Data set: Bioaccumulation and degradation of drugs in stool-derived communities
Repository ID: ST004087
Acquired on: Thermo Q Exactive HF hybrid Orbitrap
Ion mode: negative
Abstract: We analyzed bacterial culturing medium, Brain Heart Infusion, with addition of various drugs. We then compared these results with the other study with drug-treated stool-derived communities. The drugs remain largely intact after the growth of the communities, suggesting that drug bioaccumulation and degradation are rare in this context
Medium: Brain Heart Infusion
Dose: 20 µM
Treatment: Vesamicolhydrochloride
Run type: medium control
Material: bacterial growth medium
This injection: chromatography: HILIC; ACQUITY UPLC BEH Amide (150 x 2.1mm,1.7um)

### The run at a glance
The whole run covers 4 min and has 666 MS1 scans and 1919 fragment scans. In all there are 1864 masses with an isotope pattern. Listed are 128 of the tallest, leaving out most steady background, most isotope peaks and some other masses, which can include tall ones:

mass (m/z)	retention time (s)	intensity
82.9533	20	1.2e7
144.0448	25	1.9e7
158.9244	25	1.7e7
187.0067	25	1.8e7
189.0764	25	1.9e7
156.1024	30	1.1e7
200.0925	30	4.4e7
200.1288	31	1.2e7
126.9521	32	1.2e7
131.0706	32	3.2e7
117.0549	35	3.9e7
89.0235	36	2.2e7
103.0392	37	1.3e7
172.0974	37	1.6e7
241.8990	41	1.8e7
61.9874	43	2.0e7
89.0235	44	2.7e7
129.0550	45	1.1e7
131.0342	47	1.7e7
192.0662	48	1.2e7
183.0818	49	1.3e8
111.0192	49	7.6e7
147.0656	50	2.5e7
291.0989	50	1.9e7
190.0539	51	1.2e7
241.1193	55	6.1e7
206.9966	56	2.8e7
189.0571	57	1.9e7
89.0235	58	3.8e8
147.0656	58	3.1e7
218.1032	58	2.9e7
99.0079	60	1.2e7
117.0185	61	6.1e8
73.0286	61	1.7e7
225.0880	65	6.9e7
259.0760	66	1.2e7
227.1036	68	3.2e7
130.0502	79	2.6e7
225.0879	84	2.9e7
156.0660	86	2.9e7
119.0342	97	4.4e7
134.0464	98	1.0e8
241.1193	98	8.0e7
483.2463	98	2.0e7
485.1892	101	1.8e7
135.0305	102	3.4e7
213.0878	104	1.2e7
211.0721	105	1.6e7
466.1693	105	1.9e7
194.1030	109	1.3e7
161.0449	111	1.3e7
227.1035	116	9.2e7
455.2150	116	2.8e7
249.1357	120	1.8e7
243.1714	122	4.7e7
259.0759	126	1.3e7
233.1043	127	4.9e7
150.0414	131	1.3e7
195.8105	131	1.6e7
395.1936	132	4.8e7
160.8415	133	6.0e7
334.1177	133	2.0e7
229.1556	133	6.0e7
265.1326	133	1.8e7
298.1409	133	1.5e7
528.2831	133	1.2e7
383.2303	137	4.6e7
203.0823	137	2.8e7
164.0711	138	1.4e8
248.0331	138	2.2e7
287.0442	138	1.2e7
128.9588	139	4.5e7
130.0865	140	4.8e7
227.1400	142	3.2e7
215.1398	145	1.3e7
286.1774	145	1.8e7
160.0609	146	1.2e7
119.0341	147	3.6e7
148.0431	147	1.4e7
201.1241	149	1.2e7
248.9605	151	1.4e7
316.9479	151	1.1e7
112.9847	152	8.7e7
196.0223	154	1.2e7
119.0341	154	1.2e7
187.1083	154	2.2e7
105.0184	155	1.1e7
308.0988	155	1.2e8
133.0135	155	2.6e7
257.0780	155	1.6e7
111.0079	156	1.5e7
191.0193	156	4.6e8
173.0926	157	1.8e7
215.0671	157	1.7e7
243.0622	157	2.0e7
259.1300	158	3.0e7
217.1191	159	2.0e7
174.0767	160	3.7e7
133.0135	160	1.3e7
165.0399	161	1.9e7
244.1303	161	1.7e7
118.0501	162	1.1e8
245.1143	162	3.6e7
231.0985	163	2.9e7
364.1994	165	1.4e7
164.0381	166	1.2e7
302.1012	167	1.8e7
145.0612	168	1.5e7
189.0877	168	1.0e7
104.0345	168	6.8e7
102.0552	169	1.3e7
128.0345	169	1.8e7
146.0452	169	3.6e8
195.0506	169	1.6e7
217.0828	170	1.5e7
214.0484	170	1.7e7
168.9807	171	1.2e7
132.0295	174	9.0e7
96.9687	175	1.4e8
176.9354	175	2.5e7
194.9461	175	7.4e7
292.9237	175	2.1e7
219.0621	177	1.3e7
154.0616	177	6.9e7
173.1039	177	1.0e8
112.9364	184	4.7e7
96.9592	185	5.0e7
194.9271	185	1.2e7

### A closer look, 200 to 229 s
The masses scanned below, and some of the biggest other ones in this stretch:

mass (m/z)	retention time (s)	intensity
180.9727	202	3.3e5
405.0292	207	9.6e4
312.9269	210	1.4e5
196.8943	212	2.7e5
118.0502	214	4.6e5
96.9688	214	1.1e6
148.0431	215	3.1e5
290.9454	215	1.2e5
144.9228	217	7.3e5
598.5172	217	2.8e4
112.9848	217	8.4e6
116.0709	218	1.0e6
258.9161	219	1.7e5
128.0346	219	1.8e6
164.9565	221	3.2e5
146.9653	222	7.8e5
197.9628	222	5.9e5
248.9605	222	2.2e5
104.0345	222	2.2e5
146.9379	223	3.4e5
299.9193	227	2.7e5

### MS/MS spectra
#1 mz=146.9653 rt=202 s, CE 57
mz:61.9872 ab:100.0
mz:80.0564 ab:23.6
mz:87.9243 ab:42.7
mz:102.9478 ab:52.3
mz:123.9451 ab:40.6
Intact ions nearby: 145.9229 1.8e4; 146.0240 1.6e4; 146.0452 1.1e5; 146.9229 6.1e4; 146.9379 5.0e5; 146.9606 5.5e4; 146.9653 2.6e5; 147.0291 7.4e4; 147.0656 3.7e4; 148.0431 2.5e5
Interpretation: Likely inorganic or metal-containing ion. Confidence 0.65. The spectrum may be mixed.

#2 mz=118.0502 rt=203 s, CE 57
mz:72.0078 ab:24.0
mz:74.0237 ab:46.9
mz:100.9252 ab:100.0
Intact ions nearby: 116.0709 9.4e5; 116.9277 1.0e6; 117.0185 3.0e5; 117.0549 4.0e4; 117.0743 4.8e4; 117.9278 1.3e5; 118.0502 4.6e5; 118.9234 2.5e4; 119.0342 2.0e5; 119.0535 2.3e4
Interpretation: Ion formula C4H8NO3-; adduct and structure open.

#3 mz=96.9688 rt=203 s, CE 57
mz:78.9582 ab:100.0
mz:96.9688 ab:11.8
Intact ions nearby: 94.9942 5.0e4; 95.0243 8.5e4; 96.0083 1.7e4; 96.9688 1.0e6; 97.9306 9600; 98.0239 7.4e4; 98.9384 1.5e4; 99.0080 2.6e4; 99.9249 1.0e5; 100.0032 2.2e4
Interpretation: Best ion formula, uncertain: CH2ClO3-. This scan alone may not settle the call. Confidence 0.79.
Fragment ions: 96.9688 CH2ClO3- (precursor); 78.9582 CClO2- loss of H2O

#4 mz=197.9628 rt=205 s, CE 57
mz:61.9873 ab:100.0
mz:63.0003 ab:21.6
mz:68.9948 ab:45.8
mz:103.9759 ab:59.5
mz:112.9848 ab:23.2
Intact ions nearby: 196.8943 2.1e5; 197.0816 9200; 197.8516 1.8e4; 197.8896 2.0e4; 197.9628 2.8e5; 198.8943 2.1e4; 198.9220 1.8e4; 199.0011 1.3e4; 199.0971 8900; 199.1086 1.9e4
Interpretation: Probably not a sample metabolite as such: salt cluster ion, C2NO5F3Na-. Confidence 0.97.

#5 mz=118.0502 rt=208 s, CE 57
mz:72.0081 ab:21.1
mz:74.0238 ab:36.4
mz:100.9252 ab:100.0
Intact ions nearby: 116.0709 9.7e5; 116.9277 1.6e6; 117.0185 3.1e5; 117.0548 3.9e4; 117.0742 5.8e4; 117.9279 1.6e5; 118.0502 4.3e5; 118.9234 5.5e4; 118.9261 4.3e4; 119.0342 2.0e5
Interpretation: Ion formula C4H8NO3-; adduct and structure open.

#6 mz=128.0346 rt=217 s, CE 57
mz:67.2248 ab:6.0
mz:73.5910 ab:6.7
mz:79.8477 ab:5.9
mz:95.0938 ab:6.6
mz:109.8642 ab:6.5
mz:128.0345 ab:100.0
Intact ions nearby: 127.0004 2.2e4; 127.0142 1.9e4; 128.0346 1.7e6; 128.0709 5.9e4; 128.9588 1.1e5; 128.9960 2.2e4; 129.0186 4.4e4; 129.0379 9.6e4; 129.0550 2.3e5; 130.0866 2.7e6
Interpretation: Ion formula C5H6NO3-; adduct and structure open. This scan alone may not settle the call.

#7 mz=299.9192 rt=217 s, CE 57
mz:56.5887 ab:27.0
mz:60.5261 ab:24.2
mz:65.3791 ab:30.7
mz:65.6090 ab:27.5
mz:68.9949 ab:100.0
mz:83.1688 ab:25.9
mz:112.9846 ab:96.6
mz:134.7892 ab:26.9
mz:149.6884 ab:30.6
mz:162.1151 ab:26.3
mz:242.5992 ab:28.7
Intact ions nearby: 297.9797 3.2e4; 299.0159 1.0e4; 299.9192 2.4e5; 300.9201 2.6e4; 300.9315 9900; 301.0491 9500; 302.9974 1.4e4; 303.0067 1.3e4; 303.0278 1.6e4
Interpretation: Likely inorganic or metal-containing ion. This scan alone may not settle the call. Confidence 0.78.

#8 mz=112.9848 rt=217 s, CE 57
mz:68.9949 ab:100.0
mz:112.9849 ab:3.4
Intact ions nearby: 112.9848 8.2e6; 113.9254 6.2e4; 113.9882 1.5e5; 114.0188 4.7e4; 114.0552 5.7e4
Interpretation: Likely Trifluoroacetic acid, O=C(O)C(F)(F)F (C2HF3O2, [M-H]-). This scan alone may not settle the call. Confidence 0.77.
Fragment ions: 112.9849 C2F3O2- (precursor); 68.9949 CF3- loss of CO2
Structure candidates for C2HF3O2 [M-H]-, most likely first: Trifluoroacetic acid, O=C(O)C(F)(F)F: 77%; not listed: 23%

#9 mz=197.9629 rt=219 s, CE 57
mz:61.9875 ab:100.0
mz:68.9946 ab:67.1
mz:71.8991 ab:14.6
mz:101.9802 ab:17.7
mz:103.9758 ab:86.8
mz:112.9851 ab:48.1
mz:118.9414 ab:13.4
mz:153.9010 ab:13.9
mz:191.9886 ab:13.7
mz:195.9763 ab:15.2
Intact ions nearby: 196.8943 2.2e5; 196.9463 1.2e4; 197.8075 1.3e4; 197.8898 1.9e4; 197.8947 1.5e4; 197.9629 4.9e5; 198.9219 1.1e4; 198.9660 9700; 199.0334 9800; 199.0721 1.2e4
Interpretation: Probably not a sample metabolite as such: salt cluster ion, C2NO5F3Na-. Confidence 0.97.

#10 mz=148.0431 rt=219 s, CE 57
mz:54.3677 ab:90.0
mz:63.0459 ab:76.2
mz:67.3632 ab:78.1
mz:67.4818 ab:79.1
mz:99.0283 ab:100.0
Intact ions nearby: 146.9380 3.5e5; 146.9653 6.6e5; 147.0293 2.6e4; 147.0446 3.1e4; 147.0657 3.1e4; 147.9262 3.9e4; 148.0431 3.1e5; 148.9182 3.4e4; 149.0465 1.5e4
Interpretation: Best ion formula, uncertain: C5H8NO4-. What was isolated is the M+2 isotope of that ion.

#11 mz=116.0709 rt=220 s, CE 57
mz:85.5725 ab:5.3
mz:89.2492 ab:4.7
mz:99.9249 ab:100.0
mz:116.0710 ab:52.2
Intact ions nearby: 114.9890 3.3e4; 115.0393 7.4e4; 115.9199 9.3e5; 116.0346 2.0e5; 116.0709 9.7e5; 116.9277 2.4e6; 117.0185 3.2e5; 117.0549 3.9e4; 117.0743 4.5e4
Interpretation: Ion formula C5H10NO2-; adduct and structure open. This scan alone may not settle the call. The spectrum may be mixed.

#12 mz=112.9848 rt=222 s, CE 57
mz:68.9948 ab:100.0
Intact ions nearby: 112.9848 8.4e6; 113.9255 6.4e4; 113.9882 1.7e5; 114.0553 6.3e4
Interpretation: Likely Trifluoroacetic acid, O=C(O)C(F)(F)F (C2HF3O2, [M-H]-). Confidence 0.74.
Fragment ions: 68.9948 CF3- loss of CO2
Structure candidates for C2HF3O2 [M-H]-, most likely first: Trifluoroacetic acid, O=C(O)C(F)(F)F: 74%; not listed: 26%

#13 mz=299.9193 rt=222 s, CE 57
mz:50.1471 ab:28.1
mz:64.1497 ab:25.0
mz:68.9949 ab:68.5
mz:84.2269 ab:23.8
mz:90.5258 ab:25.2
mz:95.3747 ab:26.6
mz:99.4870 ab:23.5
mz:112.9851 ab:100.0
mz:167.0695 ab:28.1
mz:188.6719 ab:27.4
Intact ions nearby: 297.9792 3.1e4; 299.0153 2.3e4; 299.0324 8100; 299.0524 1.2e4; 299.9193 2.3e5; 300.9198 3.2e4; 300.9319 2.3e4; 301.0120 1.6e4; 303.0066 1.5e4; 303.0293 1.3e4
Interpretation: Likely inorganic or metal-containing ion. This scan alone may not settle the call. Confidence 0.78.

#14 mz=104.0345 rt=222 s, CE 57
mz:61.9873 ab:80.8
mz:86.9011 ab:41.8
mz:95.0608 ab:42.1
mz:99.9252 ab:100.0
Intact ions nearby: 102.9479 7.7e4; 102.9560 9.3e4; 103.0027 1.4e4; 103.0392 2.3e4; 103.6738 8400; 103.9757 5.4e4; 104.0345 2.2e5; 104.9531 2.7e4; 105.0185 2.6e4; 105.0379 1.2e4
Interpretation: Ion formula C3H6NO3-; adduct and structure open. This scan alone may not settle the call. Much of the strong signal is not assigned to this ion.

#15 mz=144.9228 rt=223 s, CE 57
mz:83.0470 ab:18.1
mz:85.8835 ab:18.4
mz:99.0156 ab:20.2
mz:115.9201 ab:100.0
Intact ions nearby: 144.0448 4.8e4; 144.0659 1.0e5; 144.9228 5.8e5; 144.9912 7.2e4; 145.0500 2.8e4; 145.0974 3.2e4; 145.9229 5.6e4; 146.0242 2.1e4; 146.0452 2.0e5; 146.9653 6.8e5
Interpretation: Likely inorganic or metal-containing ion. Confidence 0.65.

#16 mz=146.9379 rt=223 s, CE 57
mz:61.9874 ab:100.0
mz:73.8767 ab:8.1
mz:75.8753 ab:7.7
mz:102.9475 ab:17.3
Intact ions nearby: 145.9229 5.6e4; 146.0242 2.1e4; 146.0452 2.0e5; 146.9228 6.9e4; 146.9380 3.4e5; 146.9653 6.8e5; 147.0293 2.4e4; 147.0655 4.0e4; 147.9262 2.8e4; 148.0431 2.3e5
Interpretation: Likely inorganic or metal-containing ion. Confidence 0.65. The spectrum may be mixed.

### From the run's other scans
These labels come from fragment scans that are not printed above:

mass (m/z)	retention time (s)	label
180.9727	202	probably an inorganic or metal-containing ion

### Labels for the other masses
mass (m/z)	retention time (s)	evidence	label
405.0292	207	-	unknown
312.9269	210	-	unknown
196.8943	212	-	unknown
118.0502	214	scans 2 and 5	probably C4H8NO3-
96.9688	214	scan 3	tentatively CH2ClO3-
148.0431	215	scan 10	perhaps an isotope peak of C5H8NO4-
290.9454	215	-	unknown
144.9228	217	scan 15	probably an inorganic or metal-containing ion
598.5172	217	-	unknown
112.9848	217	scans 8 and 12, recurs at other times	likely Trifluoroacetic acid, C2HF3O2 [M-H]-, usually a lab contaminant (perhaps background, or a peak's tail)
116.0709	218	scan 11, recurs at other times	probably C5H10NO2- (the spectrum may be mixed) (perhaps background, or a peak's tail)
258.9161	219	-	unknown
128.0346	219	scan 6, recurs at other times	probably C5H6NO3- (perhaps background, or a peak's tail)
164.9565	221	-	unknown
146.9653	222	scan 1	probably an inorganic or metal-containing ion
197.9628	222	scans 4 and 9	probably a salt cluster ion
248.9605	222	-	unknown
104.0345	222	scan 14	probably C3H6NO3- (the spectrum may be mixed)
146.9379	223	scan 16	probably an inorganic or metal-containing ion
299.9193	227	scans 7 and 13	probably an inorganic or metal-containing ion